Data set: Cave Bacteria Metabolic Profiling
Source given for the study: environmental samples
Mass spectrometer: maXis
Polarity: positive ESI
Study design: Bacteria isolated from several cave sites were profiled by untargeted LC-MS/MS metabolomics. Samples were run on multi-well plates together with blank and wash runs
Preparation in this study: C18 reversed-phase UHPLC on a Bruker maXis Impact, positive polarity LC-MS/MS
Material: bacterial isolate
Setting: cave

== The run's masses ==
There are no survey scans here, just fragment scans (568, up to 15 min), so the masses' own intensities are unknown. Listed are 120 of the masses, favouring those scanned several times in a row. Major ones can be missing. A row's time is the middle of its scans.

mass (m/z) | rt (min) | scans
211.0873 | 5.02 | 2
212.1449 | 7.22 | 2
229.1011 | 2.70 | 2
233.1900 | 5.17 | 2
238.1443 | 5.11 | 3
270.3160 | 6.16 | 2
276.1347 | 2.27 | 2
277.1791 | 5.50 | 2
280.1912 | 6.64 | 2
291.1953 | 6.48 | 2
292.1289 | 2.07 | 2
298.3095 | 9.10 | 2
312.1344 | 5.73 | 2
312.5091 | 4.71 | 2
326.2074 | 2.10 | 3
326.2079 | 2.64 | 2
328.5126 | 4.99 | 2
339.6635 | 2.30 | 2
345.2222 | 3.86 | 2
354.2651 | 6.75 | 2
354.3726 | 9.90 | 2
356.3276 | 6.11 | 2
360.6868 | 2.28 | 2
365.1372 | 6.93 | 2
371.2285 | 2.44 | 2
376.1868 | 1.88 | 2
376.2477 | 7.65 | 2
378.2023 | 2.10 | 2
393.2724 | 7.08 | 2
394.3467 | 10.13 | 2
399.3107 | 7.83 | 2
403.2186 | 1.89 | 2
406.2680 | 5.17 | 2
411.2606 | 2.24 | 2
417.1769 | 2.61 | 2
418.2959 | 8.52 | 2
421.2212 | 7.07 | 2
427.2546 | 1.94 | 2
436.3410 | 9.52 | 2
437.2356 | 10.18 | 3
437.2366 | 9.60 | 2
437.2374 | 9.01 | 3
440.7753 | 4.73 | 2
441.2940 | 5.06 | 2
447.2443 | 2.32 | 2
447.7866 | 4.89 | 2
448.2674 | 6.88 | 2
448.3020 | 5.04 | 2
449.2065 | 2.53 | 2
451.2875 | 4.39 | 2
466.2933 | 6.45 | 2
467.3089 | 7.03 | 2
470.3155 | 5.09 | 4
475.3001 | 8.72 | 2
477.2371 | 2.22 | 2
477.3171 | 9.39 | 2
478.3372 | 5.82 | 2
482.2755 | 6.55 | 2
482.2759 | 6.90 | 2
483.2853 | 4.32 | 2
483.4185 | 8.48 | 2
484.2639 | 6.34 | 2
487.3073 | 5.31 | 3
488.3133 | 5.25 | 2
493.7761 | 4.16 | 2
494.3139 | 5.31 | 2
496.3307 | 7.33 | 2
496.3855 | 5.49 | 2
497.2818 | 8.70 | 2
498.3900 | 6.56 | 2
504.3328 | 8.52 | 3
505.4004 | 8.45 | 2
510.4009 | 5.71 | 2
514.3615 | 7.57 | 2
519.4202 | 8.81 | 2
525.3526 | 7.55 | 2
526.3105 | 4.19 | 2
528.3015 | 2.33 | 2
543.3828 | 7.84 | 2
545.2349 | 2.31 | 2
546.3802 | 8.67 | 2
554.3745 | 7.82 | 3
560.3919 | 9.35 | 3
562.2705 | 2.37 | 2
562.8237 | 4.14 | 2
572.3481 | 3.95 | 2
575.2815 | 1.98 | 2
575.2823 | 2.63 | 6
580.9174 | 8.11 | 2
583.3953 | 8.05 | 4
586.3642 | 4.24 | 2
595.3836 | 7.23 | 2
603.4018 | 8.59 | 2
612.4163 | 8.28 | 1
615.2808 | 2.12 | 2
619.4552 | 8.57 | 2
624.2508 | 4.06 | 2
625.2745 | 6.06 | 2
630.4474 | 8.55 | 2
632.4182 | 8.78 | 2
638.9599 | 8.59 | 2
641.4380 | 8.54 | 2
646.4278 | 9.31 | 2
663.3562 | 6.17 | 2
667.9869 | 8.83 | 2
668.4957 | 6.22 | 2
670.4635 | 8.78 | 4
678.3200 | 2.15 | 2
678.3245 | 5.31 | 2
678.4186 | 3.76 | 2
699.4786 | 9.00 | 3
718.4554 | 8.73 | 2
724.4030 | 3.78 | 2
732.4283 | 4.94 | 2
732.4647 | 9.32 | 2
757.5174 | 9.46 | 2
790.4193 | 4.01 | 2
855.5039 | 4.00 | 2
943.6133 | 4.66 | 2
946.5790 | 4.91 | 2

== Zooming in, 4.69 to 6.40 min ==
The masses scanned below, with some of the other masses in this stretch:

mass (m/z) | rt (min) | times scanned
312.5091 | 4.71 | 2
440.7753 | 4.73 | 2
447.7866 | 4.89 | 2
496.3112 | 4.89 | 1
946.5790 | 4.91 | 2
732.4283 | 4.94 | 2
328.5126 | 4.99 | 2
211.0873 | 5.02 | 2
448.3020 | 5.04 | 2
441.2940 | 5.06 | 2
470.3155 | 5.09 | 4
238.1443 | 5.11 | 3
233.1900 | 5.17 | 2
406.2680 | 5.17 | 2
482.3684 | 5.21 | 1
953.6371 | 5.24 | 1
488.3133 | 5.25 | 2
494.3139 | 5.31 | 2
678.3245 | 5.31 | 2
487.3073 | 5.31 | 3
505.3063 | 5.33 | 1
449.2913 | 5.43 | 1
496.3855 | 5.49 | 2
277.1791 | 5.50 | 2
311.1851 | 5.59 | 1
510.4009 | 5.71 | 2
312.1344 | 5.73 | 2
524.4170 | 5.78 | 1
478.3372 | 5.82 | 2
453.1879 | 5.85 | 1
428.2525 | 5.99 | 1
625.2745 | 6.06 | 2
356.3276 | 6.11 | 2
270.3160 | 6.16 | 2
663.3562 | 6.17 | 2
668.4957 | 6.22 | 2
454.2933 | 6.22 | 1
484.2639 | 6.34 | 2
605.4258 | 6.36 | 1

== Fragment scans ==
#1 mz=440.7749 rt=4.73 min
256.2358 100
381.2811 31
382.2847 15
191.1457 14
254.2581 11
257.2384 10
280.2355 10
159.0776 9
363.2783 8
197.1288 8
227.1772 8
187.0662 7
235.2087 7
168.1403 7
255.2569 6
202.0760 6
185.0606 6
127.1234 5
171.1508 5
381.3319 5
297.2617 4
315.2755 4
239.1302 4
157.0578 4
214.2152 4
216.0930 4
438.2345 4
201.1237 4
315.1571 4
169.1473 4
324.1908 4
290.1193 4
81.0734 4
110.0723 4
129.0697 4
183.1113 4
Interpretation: By mass alone: 168.1403 C10H18NO+, 127.1234 C7H15N2+. No confident formula. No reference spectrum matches.

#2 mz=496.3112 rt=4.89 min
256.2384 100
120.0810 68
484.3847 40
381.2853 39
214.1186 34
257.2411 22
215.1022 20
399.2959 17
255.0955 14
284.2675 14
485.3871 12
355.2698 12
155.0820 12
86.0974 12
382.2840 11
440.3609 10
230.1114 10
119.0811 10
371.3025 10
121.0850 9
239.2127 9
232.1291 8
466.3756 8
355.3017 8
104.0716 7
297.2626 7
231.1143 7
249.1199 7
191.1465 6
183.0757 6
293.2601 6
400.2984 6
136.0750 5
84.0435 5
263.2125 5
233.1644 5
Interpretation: By mass alone: 104.0716 C4H10NO2+, 86.0974 C5H12N+. No confident formula. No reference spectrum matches.

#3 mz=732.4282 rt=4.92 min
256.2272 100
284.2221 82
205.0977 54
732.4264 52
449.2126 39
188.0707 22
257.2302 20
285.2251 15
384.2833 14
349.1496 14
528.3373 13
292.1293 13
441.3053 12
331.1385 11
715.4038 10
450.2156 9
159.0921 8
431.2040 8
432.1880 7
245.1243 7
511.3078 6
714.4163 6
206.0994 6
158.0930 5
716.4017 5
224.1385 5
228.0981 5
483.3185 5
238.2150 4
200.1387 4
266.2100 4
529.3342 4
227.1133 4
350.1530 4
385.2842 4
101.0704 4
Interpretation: Ion C36H58N7O9+, likely [M+H]+ of C36H57N7O9; structure open. (p = 0.94). Class: Polypeptides.
Annotated peaks:
  732.4264 = C36H58N7O9+ (precursor)
  716.4017 = C35H54N7O9+ (loss of CH4)
  715.4038 = C36H55N6O9+ (loss of NH3)
  714.4163 = C36H56N7O8+ (loss of H2O)
  245.1243 = C9H17N4O4+
  238.2150 = C15H28NO+
  224.1385 = C11H18N3O2+
  205.0977 = C11H13N2O2+
  200.1387 = C9H18N3O2+
  188.0707 = C11H10NO2+
  159.0921 = C10H11N2+
  158.0930 = C6H12N3O2+

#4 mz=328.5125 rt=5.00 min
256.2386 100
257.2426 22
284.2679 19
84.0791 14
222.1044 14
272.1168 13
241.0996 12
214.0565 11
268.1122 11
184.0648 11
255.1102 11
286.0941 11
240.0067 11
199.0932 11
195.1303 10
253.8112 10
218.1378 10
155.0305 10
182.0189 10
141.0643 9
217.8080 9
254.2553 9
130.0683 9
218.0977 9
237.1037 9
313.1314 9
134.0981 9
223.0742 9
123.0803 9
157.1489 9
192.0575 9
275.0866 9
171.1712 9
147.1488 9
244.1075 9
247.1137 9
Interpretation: By mass alone: 84.0791 C5H10N+. No confident formula. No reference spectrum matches.

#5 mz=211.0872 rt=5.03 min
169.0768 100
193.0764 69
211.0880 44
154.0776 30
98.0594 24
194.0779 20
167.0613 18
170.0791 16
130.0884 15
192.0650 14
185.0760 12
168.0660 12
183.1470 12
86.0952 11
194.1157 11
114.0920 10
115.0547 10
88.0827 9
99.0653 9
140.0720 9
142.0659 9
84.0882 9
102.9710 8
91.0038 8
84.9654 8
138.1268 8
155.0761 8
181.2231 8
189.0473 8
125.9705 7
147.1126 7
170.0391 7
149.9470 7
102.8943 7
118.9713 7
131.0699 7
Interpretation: Ion C13H11N2O+, likely [M+H]+ of C13H10N2O; structure open. A better scan would help confirm this. (p = 0.81).
Ranked candidates for C13H10N2O [M+H]+:
  1-acetyl beta carboline, CC(=O)c1nccc2c1[nH]c1ccccc12: 0.23
  something else: 0.77
Annotated peaks:
  211.0880 = C13H11N2O+ (precursor)
  193.0764 = C13H9N2+ (loss of H2O)
  169.0768 = C11H9N2+ (loss of C2H2O)
  167.0613 = C11H7N2+ (loss of C2H4O)
  142.0659 = C10H8N+ (loss of C3H3NO)
  115.0547 = C9H7+ (loss of C4H4N2O)

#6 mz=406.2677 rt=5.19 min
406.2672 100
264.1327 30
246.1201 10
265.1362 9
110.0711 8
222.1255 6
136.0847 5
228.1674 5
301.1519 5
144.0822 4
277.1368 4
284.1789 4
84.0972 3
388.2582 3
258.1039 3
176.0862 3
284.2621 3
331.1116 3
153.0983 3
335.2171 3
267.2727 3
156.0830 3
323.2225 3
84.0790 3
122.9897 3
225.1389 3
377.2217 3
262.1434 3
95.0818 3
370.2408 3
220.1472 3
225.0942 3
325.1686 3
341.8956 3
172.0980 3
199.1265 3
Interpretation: Neutral losses: H2O to 388.2582. By mass alone: 84.0790 C5H10N+. No confident formula. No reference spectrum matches.

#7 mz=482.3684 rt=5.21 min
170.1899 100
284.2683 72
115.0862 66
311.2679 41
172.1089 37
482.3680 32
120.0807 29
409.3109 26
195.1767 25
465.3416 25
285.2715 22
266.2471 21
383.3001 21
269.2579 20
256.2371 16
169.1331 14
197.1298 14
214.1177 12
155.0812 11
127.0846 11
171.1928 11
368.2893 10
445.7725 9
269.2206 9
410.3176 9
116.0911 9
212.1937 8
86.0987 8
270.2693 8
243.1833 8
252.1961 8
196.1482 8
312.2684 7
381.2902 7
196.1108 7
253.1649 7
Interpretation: Ion C25H48N5O4+, likely [M+H]+ of C25H47N5O4; structure open. (p = 0.93).
Ranked candidates for C25H47N5O4 [M+H]+:
  Rhodopeptin C1, CCC(C)CCCCCCC1CC(=O)NCC(=O)NC(CCCN)C(=O)NC(C(C)C)C(=O)N1: 0.11
  something else: 0.89
Annotated peaks:
  482.3680 = C25H48N5O4+ (precursor)
  465.3416 = C25H45N4O4+ (loss of NH3)
  410.3176 = C21H40N5O3+ (loss of C4H8O)
  409.3109 = C23H41N2O4+ (loss of C2H7N3)
  383.3001 = C20H39N4O3+ (loss of C5H9NO)
  368.2893 = C20H38N3O3+
  311.2679 = C18H35N2O2+
  284.2683 = C16H34N3O+
  269.2579 = C16H33N2O+
  269.2206 = C15H29N2O2+
  266.2471 = C17H32NO+
  256.2371 = C14H30N3O+
  253.1649 = C12H21N4O2+
  252.1961 = C15H26NO2+
  214.1177 = C9H16N3O3+
  197.1298 = C10H17N2O2+
  196.1108 = C14H14N+
  195.1767 = C13H23O+
  172.1089 = C7H14N3O2+
  170.1899 = C11H24N+
  169.1331 = C9H17N2O+
  155.0812 = C7H11N2O2+
  120.0807 = C8H10N+
  115.0862 = C5H11N2O+

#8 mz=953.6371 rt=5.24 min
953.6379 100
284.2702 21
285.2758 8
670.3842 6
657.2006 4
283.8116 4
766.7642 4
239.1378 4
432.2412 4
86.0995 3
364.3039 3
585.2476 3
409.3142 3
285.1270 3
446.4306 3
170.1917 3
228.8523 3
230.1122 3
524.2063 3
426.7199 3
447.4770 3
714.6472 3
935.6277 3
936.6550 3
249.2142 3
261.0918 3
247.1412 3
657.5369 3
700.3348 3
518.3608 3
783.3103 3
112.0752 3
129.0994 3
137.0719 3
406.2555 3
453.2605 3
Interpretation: Neutral losses: H2O to 935.6277. By mass alone: 170.1917 C11H24N+. No confident formula. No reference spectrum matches.

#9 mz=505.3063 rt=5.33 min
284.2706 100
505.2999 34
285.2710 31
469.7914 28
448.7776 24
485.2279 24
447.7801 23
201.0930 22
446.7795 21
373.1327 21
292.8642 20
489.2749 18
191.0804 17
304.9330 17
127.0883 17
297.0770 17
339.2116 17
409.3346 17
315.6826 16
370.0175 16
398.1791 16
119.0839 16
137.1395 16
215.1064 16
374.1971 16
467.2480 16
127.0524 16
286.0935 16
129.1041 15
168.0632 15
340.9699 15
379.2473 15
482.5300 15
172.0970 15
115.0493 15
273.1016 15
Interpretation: By mass alone: 129.1041 C6H13N2O+, 127.0883 C6H11N2O+. No confident formula. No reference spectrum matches.

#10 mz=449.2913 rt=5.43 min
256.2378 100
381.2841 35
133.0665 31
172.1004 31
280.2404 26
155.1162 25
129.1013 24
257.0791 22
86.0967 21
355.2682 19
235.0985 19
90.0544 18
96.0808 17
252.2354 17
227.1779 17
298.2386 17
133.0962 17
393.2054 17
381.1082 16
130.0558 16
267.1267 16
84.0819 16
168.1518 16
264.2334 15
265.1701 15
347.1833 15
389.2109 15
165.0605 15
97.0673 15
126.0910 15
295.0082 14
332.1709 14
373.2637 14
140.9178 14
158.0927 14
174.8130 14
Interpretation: By mass alone: 90.0544 C3H8NO2+, 86.0967 C5H12N+, 84.0819 C5H10N+. No confident formula. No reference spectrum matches.

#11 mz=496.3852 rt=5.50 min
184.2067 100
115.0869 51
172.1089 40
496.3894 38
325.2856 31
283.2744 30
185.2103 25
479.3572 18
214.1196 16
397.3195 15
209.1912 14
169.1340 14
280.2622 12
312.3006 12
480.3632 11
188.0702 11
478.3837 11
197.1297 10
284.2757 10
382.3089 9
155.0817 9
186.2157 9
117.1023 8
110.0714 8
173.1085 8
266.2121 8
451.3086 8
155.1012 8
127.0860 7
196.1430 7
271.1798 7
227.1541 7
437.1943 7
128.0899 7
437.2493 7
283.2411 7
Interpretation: Ion C26H50N5O4+, likely [M+H]+ of C26H49N5O4; structure open. (p = 0.95).
Ranked candidates for C26H49N5O4 [M+H]+:
  CCCCCCCCCCCC1CC(=O)NCC(=O)NC(CCCN)C(=O)NC(C(C)C)C(=O)N1: 0.05
  Rhodopeptin C3, CC(C)CCCCCCCCC1CC(=O)NCC(=O)NC(CCCN)C(=O)NC(C(C)C)C(=O)N1: 0.05
  something else: 0.90
Annotated peaks:
  496.3894 = C26H50N5O4+ (precursor)
  479.3572 = C26H47N4O4+ (loss of NH3)
  397.3195 = C21H41N4O3+ (loss of C5H9NO)
  382.3089 = C21H40N3O3+
  312.3006 = C18H38N3O+
  283.2744 = C17H35N2O+
  283.2411 = C16H31N2O2+
  280.2622 = C18H34NO+
  266.2121 = C16H28NO2+
  227.1541 = C15H19N2+
  214.1196 = C9H16N3O3+
  209.1912 = C14H25O+
  197.1297 = C10H17N2O2+
  196.1430 = C10H18N3O+
  188.0702 = C11H10NO2+
  184.2067 = C12H26N+
  173.1085 = C11H13N2+
  172.1089 = C7H14N3O2+
  169.1340 = C9H17N2O+
  155.0817 = C7H11N2O2+
  127.0860 = C6H11N2O+
  117.1023 = C5H13N2O+
  115.0869 = C5H11N2O+
  110.0714 = C5H8N3+

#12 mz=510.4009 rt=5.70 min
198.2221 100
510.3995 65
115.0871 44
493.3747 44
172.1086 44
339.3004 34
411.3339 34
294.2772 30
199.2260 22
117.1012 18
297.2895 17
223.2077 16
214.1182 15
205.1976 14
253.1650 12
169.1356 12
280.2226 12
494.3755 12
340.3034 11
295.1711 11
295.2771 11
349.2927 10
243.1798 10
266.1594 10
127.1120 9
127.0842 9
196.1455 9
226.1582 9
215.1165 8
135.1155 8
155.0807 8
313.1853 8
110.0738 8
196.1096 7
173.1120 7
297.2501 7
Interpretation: Ion C27H52N5O4+, likely [M+H]+ of C27H51N5O4; structure open. (p = 0.97).
Ranked candidates for C27H51N5O4 [M+H]+:
  Rhodopeptin C4, CCC(C)CCCCCCCCC1CC(=O)NCC(=O)NC(CCCN)C(=O)NC(C(C)C)C(=O)N1: 0.08
  CC(C)CCCCCCCCCC1CC(=O)NCC(=O)NC(CCCN)C(=O)NC(C(C)C)C(=O)N1 (in silico): 0.03
  something else: 0.89
Annotated peaks:
  510.3995 = C27H52N5O4+ (precursor)
  493.3747 = C27H49N4O4+ (loss of NH3)
  411.3339 = C22H43N4O3+ (loss of C5H9NO)
  339.3004 = C20H39N2O2+
  313.1853 = C14H25N4O4+
  297.2895 = C18H37N2O+
  295.2771 = C18H35N2O+
  294.2772 = C19H36NO+
  280.2226 = C12H30N3O4+
  266.1594 = C12H20N5O2+
  253.1650 = C12H21N4O2+
  243.1798 = C11H23N4O2+
  226.1582 = C16H20N+
  223.2077 = C15H27O+
  214.1182 = C9H16N3O3+
  205.1976 = C15H25+
  198.2221 = C13H28N+
  196.1455 = C10H18N3O+
  172.1086 = C7H14N3O2+
  169.1356 = C9H17N2O+
  155.0807 = C7H11N2O2+
  135.1155 = C10H15+
  127.1120 = C8H15O+
  117.1012 = C5H13N2O+
  115.0871 = C5H11N2O+

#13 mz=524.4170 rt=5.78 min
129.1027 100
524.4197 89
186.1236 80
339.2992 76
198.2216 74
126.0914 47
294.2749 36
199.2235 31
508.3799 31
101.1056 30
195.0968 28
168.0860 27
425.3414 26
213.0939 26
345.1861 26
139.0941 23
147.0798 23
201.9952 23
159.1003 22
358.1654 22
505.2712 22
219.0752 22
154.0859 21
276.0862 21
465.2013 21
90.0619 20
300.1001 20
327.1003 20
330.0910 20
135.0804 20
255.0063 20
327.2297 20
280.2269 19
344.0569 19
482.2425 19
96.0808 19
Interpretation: Ion C28H54N5O4+, likely [M+H]+ of C28H53N5O4; structure open. A better scan would help confirm this. (p = 0.92).
Annotated peaks:
  524.4197 = C28H54N5O4+ (precursor)
  339.2992 = C20H39N2O2+
  327.2297 = C17H31N2O4+
  280.2269 = C17H30NO2+
  198.2216 = C13H28N+
  186.1236 = C8H16N3O2+
  154.0859 = C8H12NO2+
  147.0798 = C10H11O+
  135.0804 = C9H11O+
  129.1027 = C6H13N2O+
  126.0914 = C7H12NO+
  101.1056 = C5H13N2+
  96.0808 = C6H10N+

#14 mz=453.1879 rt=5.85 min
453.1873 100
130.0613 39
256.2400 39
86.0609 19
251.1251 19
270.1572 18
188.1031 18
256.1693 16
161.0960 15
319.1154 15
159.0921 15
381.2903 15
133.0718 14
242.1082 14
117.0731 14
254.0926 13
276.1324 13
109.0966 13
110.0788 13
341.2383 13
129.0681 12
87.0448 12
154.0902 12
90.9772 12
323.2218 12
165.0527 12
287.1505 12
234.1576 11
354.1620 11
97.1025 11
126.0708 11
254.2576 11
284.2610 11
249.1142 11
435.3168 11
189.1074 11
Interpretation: The ion is C24H30NaO7+. This ion alone may not settle the call. (p = 0.96).
Annotated peaks:
  453.1873 = C24H30NaO7+ (precursor)
  287.1505 = C14H23O6+
  249.1142 = C14H17O4+
  165.0527 = C7H10NaO3+
  161.0960 = C11H13O+
  97.1025 = C7H13+
  90.9772 = C3NaO2+
  87.0448 = C4H7O2+

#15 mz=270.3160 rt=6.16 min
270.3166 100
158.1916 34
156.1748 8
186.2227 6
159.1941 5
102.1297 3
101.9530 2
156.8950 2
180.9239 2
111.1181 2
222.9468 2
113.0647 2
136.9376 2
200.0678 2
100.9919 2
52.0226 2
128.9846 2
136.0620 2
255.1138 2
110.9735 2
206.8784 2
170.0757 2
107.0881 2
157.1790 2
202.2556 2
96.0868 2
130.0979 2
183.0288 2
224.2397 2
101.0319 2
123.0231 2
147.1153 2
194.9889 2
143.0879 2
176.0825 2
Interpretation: The ion is C18H40N+. (p = 0.92).
Annotated peaks:
  270.3166 = C18H40N+ (precursor)
  186.2227 = C12H28N+ (loss of C6H12)
  158.1916 = C10H24N+
  156.1748 = C10H22N+
  111.1181 = C8H15+

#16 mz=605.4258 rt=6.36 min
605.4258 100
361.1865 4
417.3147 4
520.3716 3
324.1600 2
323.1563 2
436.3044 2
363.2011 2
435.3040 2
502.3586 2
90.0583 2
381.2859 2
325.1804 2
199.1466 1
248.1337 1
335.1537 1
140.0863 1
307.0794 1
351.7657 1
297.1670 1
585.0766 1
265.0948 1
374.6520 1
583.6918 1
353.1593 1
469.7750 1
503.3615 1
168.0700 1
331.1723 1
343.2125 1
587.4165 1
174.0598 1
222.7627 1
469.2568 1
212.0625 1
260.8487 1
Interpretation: Ion C31H58N4NaO6+, likely [M+Na]+ of C31H58N4O6; structure open. This ion alone may not settle the call. (p = 0.72).
Annotated peaks:
  605.4258 = C31H58N4NaO6+ (precursor)
  587.4165 = C31H56N4NaO5+ (loss of H2O)
  363.2011 = C16H28N4NaO4+
  361.1865 = C16H26N4NaO4+

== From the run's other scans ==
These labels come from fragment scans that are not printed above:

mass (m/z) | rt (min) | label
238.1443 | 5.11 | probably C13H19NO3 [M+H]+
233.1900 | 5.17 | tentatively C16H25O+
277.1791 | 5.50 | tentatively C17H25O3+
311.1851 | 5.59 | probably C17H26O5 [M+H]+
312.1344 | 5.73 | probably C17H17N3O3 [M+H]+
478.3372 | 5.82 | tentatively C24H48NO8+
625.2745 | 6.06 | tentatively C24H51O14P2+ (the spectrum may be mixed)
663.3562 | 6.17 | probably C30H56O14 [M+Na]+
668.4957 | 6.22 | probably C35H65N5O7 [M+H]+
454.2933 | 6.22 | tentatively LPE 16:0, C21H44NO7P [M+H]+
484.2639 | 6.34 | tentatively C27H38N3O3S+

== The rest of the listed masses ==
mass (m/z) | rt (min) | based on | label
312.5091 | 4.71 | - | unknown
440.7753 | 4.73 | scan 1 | unknown
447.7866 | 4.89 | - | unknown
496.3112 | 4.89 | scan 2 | unknown
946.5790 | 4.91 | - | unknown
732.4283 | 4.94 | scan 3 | probably C36H57N7O9 [M+H]+
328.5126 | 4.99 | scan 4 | unknown
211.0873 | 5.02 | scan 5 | probably C13H10N2O [M+H]+
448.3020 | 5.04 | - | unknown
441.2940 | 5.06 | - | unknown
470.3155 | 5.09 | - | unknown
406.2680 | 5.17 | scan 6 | unknown
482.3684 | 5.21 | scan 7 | probably C25H47N5O4 [M+H]+
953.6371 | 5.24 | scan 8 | unknown
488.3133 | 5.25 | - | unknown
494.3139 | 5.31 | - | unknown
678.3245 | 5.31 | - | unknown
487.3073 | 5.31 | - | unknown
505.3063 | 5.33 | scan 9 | unknown
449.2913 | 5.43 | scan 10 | unknown
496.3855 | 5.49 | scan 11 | probably C26H49N5O4 [M+H]+
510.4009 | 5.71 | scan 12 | probably C27H51N5O4 [M+H]+
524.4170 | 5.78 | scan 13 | probably C28H53N5O4 [M+H]+
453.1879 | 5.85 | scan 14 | probably C24H30NaO7+
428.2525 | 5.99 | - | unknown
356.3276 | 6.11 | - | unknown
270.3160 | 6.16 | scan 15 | C18H40N+
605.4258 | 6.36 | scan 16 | probably C31H58N4O6 [M+Na]+